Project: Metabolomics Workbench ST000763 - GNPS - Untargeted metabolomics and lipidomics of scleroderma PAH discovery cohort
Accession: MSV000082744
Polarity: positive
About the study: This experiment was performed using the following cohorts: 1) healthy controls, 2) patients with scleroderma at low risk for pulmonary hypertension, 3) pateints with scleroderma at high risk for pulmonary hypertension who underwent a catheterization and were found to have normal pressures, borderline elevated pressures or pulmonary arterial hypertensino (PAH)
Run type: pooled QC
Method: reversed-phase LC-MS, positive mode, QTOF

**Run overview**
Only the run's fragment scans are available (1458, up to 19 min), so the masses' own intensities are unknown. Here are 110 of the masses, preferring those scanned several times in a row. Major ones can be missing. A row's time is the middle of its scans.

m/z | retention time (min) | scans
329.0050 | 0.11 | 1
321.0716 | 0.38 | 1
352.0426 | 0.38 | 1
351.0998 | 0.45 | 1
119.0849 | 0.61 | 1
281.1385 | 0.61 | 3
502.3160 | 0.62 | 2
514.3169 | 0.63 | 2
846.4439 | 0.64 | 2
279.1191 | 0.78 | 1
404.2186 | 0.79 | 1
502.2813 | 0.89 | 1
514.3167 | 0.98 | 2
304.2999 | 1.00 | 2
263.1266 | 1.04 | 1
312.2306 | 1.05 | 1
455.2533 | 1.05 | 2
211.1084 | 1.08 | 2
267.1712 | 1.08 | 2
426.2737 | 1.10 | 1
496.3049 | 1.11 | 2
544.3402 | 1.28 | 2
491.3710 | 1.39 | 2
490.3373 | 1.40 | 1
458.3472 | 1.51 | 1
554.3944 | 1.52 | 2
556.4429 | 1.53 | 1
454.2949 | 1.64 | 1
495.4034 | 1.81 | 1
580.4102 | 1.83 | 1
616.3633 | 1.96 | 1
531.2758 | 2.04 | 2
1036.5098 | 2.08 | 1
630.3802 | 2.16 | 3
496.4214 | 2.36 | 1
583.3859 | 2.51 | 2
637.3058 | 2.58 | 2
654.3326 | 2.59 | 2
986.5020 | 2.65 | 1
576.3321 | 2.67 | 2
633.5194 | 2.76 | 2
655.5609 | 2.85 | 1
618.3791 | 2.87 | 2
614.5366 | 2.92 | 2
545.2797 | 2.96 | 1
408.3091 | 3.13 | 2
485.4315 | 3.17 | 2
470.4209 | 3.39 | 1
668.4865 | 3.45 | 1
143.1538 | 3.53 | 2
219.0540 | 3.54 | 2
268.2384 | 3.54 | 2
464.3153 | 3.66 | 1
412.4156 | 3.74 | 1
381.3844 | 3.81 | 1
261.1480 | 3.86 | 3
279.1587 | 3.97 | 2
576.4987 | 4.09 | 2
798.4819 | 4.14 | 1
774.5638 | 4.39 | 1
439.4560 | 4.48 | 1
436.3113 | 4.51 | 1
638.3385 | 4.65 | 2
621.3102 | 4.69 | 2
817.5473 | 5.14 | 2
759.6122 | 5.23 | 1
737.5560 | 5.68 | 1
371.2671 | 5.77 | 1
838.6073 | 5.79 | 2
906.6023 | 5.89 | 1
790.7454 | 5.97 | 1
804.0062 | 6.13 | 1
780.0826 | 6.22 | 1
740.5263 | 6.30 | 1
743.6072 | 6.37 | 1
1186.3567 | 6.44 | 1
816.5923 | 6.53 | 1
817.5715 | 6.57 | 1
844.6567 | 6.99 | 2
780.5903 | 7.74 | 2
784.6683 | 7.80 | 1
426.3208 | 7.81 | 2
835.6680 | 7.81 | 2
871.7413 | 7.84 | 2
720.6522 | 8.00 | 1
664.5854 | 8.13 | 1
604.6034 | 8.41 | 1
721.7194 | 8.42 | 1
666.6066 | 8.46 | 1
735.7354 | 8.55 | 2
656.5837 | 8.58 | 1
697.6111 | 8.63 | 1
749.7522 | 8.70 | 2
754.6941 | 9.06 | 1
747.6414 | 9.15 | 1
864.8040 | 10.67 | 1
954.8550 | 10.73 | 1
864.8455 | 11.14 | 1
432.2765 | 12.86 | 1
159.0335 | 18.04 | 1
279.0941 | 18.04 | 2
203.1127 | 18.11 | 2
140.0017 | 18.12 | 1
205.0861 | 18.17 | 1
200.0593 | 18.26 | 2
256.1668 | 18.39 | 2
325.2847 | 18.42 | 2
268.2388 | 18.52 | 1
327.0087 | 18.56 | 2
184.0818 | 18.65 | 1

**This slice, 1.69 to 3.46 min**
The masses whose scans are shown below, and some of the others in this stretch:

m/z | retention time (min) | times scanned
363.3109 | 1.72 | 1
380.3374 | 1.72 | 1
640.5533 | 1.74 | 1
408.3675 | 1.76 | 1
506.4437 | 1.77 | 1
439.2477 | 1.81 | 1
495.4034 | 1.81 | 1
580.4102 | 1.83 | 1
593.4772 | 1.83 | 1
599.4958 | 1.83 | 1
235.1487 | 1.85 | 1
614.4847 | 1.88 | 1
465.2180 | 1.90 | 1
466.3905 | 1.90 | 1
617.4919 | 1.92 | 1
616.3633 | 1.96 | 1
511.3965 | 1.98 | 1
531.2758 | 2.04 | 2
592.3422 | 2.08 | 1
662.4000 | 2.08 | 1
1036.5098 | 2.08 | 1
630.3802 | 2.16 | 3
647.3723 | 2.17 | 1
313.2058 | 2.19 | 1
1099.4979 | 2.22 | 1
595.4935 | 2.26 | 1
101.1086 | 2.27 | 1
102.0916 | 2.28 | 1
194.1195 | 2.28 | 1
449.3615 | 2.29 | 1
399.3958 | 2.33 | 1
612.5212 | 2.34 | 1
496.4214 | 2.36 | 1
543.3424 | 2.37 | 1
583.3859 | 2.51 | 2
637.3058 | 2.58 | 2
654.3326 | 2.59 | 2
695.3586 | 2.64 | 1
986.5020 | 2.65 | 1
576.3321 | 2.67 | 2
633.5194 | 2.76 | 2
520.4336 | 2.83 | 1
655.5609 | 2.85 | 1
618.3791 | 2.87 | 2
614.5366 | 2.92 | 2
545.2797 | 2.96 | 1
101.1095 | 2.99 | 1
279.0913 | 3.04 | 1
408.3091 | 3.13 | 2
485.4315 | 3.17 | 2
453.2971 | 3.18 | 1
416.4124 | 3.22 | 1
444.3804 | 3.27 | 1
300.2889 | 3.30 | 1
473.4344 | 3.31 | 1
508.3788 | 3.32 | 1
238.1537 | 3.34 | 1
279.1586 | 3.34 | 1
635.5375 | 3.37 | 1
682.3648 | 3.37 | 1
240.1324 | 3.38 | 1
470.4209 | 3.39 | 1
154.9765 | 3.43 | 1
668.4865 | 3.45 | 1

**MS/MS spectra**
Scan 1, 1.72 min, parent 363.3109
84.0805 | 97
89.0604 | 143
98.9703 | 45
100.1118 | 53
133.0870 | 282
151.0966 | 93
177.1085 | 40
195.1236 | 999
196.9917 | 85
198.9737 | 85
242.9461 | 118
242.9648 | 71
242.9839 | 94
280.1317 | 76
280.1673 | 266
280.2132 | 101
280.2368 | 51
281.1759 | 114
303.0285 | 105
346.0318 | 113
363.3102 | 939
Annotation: Likely formula C20H42O5 ([M+H]+, ion C20H43O5+).
Structure candidates for C20H42O5 [M+H]+, most likely first:
3,6,9,12-Tetraoxatetracosan-1-ol, CCCCCCCCCCCCOCCOCCOCCOCCO 0.44
other 0.56
Peaks:
151.0966 = C6H15O4+
195.1236 = C8H19O5+
363.3102 = C20H43O5+ (precursor)

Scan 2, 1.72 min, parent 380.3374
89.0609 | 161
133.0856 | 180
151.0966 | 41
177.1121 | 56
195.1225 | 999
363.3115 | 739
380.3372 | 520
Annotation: Elutes with scan 1, and the two masses fit one molecule, C20H42O5, as [M+H]+ there and [M+NH4]+ here. Likely 3,6,9,12-Tetraoxatetracosan-1-ol, CCCCCCCCCCCCOCCOCCOCCOCCO or a close isomer (C20H42O5, [M+NH4]+).
Peaks:
151.0966 = C6H15O4+
195.1225 = C8H19O5+
363.3115 = C20H43O5+ (loss of NH3)
380.3372 = C20H46NO5+ (precursor)

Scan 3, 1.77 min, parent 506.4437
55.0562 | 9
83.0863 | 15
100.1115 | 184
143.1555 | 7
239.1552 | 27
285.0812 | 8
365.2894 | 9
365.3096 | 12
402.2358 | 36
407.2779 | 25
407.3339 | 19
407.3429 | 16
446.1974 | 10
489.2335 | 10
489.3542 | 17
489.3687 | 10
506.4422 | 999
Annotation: Small ions: 100.1115 C6H14N+, 83.0863 C6H11+. Ranked ion formulas (unconfirmed): C28H60NO6+ 0.09.

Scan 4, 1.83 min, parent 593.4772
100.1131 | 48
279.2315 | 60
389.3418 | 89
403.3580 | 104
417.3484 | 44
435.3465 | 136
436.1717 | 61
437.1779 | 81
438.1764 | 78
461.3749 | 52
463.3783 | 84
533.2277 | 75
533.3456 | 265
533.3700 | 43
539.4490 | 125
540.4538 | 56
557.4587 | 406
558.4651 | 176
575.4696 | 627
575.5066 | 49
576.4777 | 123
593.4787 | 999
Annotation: Composition C36H65O6+; not identified further.
Peaks:
279.2315 = C18H31O2+
389.3418 = C26H45O2+
403.3580 = C27H47O2+
435.3465 = C27H47O4+
461.3749 = C33H49O+
463.3783 = C29H51O4+
539.4490 = C36H59O3+ (loss of 3 H2O)
557.4587 = C36H61O4+ (loss of 2 H2O)
575.4696 = C36H63O5+ (loss of H2O)
593.4787 = C36H65O6+ (precursor)

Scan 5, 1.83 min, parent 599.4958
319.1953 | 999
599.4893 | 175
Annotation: Ion formula probably C34H67N2O6+. Another ion of the same compound would help confirm this.

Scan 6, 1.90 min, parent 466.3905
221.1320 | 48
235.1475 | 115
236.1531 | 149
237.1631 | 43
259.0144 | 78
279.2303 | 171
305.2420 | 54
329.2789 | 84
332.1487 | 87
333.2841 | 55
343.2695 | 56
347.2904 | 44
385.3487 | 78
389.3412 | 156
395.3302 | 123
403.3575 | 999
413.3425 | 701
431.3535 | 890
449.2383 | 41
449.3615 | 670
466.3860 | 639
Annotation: Composition C28H52NO4+; not identified further.
Peaks:
221.1320 = C17H17+
235.1475 = C18H19+
237.1631 = C18H21+
279.2303 = C18H31O2+
385.3487 = C27H45O+
389.3412 = C26H45O2+ (loss of C2H7NO2)
395.3302 = C28H43O+
403.3575 = C27H47O2+ (loss of CH5NO2)
413.3425 = C28H45O2+ (loss of 2 H2O + NH3)
431.3535 = C28H47O3+ (loss of H2O + NH3)
449.3615 = C28H49O4+ (loss of NH3)
466.3860 = C28H52NO4+ (precursor)

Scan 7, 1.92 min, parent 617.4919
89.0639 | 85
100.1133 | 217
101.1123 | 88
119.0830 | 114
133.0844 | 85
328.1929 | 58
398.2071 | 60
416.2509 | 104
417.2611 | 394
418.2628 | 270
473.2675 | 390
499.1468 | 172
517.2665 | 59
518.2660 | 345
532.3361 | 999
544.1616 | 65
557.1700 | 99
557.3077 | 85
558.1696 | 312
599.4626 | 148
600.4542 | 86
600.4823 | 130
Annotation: Small ions: 100.1133 C6H14N+.

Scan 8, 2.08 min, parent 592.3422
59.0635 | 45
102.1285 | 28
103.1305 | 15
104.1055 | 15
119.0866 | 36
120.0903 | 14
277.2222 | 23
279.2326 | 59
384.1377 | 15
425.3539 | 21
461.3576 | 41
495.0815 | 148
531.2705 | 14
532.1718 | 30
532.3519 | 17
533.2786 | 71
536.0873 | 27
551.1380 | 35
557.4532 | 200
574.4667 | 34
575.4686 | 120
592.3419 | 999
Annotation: Small ions: 119.0866 C9H11+, 102.1285 C6H16N+.

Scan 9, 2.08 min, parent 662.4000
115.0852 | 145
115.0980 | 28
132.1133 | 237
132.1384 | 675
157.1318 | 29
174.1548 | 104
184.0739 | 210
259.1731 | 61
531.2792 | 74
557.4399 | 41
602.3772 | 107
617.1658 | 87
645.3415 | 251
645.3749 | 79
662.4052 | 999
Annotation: Ion formula probably C33H61NO10P+. This scan alone may not settle the call.
Peaks:
132.1384 = C7H18NO+
184.0739 = C5H15NO4P+
557.4399 = C32H61O7+
645.3749 = C33H58O10P+ (loss of NH3)
662.4052 = C33H61NO10P+ (precursor)

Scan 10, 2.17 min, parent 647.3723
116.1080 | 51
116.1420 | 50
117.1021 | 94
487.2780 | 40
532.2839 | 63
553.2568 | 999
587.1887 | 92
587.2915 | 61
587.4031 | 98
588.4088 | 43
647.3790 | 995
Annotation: Small ions: 117.1021 C5H13N2O+, 116.1080 C6H14NO+.

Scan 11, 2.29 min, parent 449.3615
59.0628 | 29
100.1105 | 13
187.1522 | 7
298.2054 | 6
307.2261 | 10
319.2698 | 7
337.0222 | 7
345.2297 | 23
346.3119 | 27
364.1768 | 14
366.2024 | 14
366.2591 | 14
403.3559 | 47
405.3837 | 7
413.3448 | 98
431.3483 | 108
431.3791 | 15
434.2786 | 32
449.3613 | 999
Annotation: Ion formula probably C28H49O4+. Another ion of the same compound would help confirm this.

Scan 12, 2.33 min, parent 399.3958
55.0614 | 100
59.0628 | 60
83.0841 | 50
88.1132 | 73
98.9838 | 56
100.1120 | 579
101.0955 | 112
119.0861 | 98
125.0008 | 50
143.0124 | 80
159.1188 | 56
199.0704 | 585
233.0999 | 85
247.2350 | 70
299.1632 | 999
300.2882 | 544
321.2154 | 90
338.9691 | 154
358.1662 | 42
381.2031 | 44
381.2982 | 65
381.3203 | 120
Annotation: Small ions: 119.0861 C9H11+, 100.1120 C6H14N+, 88.1132 C5H14N+.

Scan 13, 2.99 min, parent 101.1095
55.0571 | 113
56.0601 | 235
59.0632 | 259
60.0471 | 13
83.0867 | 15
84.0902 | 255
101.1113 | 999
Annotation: Mass differences fit C3H6 to 59.0632.

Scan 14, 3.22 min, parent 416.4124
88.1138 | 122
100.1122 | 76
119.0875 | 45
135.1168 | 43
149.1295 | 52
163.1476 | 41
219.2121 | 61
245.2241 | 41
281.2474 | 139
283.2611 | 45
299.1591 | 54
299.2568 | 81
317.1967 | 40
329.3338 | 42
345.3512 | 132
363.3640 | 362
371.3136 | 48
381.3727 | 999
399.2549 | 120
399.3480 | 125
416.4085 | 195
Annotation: Likely formula C25H50O3 ([M+NH4]+, ion C25H54NO3+). Class: Fatty Acyls.
Structure candidates for C25H50O3 [M+NH4]+, most likely first:
17-hydroxypentacosanoic acid, CCCCCCCCC(O)CCCCCCCCCCCCCCCC(=O)O 0.07
13-hydroxypentacosanoic acid, CCCCCCCCCCCCC(O)CCCCCCCCCCCC(=O)O (in silico) 0.07
16-hydroxypentacosanoic acid, CCCCCCCCCC(O)CCCCCCCCCCCCCCC(=O)O 0.06
18-hydroxypentacosanoic acid, CCCCCCCC(O)CCCCCCCCCCCCCCCCC(=O)O 0.05
15-Hydroxy-pentacosanoic acid, CCCCCCCCCCC(O)CCCCCCCCCCCCCC(=O)O 0.05
other 0.70
Peaks:
135.1168 = C10H15+
163.1476 = C12H19+
219.2121 = C16H27+
345.3512 = C25H45+
363.3640 = C25H47O+ (loss of 2 H2O + NH3)
381.3727 = C25H49O2+ (loss of H2O + NH3)
416.4085 = C25H54NO3+ (precursor)

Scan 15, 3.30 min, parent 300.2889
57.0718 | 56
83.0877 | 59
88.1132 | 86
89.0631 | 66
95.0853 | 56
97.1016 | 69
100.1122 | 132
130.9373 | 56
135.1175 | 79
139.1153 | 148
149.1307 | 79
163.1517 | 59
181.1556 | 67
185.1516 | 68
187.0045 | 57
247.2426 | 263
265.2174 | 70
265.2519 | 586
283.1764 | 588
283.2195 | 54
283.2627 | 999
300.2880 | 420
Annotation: Composition C18H38NO2+; not identified further.
Peaks:
95.0853 = C7H11+
97.1016 = C7H13+
135.1175 = C10H15+
247.2426 = C18H31+ (loss of 2 H2O + NH3)
265.2519 = C18H33O+ (loss of H2O + NH3)
283.2627 = C18H35O2+ (loss of NH3)
300.2880 = C18H38NO2+ (precursor)

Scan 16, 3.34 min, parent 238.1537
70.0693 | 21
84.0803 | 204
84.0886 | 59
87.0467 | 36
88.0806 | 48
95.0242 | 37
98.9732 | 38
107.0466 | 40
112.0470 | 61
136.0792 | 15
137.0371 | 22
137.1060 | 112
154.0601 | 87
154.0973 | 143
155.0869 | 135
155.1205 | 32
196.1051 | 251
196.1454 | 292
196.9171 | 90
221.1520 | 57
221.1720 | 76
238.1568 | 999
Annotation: Ion formula probably C12H20N3O2+. This scan alone may not settle the call.

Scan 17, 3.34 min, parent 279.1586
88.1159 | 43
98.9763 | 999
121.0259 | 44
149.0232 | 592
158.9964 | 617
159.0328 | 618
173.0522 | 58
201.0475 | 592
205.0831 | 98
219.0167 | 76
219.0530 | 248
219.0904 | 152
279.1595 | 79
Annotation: Ion formula probably C16H23O4+. May be an in-source fragment. Some main peaks are unassigned, so the spectrum may be mixed.

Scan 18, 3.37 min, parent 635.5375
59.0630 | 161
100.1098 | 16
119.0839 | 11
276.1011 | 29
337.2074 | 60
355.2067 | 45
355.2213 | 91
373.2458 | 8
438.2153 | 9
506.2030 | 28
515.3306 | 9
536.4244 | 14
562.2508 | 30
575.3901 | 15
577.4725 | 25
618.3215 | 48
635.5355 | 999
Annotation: Ion formula probably C38H71N2O5+. Another ion of the same compound would help confirm this.

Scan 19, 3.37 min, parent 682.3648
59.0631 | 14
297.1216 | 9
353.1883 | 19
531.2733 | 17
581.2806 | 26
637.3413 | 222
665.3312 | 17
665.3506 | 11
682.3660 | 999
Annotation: Mass differences fit CH3NO to 637.3413. Ranked ion formulas (unconfirmed): C35H56NO10S+ 0.20.

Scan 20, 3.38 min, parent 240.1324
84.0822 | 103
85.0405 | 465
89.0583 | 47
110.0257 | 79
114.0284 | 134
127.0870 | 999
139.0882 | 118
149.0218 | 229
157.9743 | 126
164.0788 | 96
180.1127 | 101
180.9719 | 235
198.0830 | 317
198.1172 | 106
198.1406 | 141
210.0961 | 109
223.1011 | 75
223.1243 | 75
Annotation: Small ions: 85.0405 C3H5N2O+, 84.0822 C5H10N+.

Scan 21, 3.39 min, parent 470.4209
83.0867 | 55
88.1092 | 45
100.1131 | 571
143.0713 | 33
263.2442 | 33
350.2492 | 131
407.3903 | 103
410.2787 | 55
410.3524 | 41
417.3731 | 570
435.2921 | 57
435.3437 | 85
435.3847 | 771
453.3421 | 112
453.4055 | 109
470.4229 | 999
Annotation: Composition C28H56NO4+; not identified further.
Peaks:
83.0867 = C6H11+
143.0713 = C7H11O3+
407.3903 = C27H51O2+ (loss of CH5NO2)
417.3731 = C28H49O2+ (loss of 2 H2O + NH3)
435.3847 = C28H51O3+ (loss of H2O + NH3)
470.4229 = C28H56NO4+ (precursor)

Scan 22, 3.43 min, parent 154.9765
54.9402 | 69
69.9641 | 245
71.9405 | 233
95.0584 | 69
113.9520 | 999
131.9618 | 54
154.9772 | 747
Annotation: Reads as inorganic or metal-containing ion.

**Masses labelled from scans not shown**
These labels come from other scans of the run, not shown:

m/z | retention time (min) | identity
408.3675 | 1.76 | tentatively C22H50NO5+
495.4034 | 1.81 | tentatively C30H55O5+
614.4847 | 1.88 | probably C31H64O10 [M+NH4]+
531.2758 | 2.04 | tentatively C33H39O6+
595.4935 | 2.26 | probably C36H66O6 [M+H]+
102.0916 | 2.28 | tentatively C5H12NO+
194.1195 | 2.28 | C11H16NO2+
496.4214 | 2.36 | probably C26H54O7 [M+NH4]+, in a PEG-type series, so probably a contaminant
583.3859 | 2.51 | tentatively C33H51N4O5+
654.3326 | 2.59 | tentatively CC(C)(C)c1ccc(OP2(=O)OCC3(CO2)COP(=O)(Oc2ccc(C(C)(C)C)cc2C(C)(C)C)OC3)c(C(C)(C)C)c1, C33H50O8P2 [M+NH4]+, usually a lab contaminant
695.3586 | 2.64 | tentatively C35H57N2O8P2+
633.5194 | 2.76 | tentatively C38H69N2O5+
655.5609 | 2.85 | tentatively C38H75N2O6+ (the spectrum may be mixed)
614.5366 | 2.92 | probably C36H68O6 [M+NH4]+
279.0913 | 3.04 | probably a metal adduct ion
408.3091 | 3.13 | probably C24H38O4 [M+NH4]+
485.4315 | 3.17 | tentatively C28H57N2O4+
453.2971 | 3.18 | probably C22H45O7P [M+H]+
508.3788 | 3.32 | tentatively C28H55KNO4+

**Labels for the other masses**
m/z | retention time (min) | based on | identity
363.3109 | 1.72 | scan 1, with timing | probably [M+H]+ of the molecule that gives 380.3374 (likely 3,6,9,12-Tetraoxatetracosan-1-ol or an isomer), usually a lab contaminant
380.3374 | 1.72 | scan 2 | likely 3,6,9,12-Tetraoxatetracosan-1-ol or an isomer, C20H42O5 [M+NH4]+, usually a lab contaminant
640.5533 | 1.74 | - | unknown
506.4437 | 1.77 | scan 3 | unknown
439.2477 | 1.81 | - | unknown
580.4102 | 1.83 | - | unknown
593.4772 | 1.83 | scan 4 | C36H65O6+
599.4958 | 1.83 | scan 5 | tentatively C34H67N2O6+
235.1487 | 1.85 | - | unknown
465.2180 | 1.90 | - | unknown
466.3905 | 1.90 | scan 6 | C28H52NO4+
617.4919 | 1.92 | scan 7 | unknown
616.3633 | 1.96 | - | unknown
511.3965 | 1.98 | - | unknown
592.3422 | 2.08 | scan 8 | unknown
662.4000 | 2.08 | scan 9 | tentatively C33H61NO10P+
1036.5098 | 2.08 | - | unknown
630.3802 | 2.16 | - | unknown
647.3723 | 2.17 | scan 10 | unknown
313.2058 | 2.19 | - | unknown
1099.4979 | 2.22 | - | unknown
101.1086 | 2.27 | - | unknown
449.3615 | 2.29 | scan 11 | tentatively C28H49O4+
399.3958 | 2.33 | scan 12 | unknown
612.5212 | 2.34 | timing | probably [M+NH4]+ of the molecule that gives 595.4935 (C36H66O6)
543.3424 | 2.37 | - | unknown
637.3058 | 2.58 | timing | probably [M+H]+ of the molecule that gives 654.3326 (C33H50O8P2), usually a lab contaminant
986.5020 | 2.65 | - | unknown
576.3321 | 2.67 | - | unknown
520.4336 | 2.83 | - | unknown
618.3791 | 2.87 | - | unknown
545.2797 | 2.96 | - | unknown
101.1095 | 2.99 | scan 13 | unknown
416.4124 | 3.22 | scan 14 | probably C25H50O3 [M+NH4]+
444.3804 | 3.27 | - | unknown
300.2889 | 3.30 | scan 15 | C18H38NO2+
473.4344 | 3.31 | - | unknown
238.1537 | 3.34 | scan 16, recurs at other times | tentatively C12H20N3O2+ (perhaps background, or a peak's tail)
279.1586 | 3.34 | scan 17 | tentatively C16H23O4+ (the spectrum may be mixed)
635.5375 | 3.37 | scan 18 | tentatively C38H71N2O5+
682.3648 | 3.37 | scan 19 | unknown
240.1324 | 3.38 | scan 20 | unknown
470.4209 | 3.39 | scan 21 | C28H56NO4+
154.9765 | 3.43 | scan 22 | probably an inorganic or metal-containing ion
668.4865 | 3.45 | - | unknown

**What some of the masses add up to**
- At 1.72 min, 2 masses probably come from one molecule, likely 3,6,9,12-Tetraoxatetracosan-1-ol or an isomer (C20H42O5), usually a lab contaminant: 380.3374 [M+NH4]+ and 363.3109 [M+H]+.
- At 2.26 min, 2 masses probably come from one molecule, C36H66O6: 595.4935 [M+H]+ and 612.5212 [M+NH4]+.
- At 2.59 min, 2 masses probably come from one molecule, tentatively CC(C)(C)c1ccc(OP2(=O)OCC3(CO2)COP(=O)(Oc2ccc(C(C)(C)C)cc2C(C)(C)C)OC3)c(C(C)(C)C)c1 (C33H50O8P2), usually a lab contaminant: 654.3326 [M+NH4]+ and 637.3058 [M+H]+.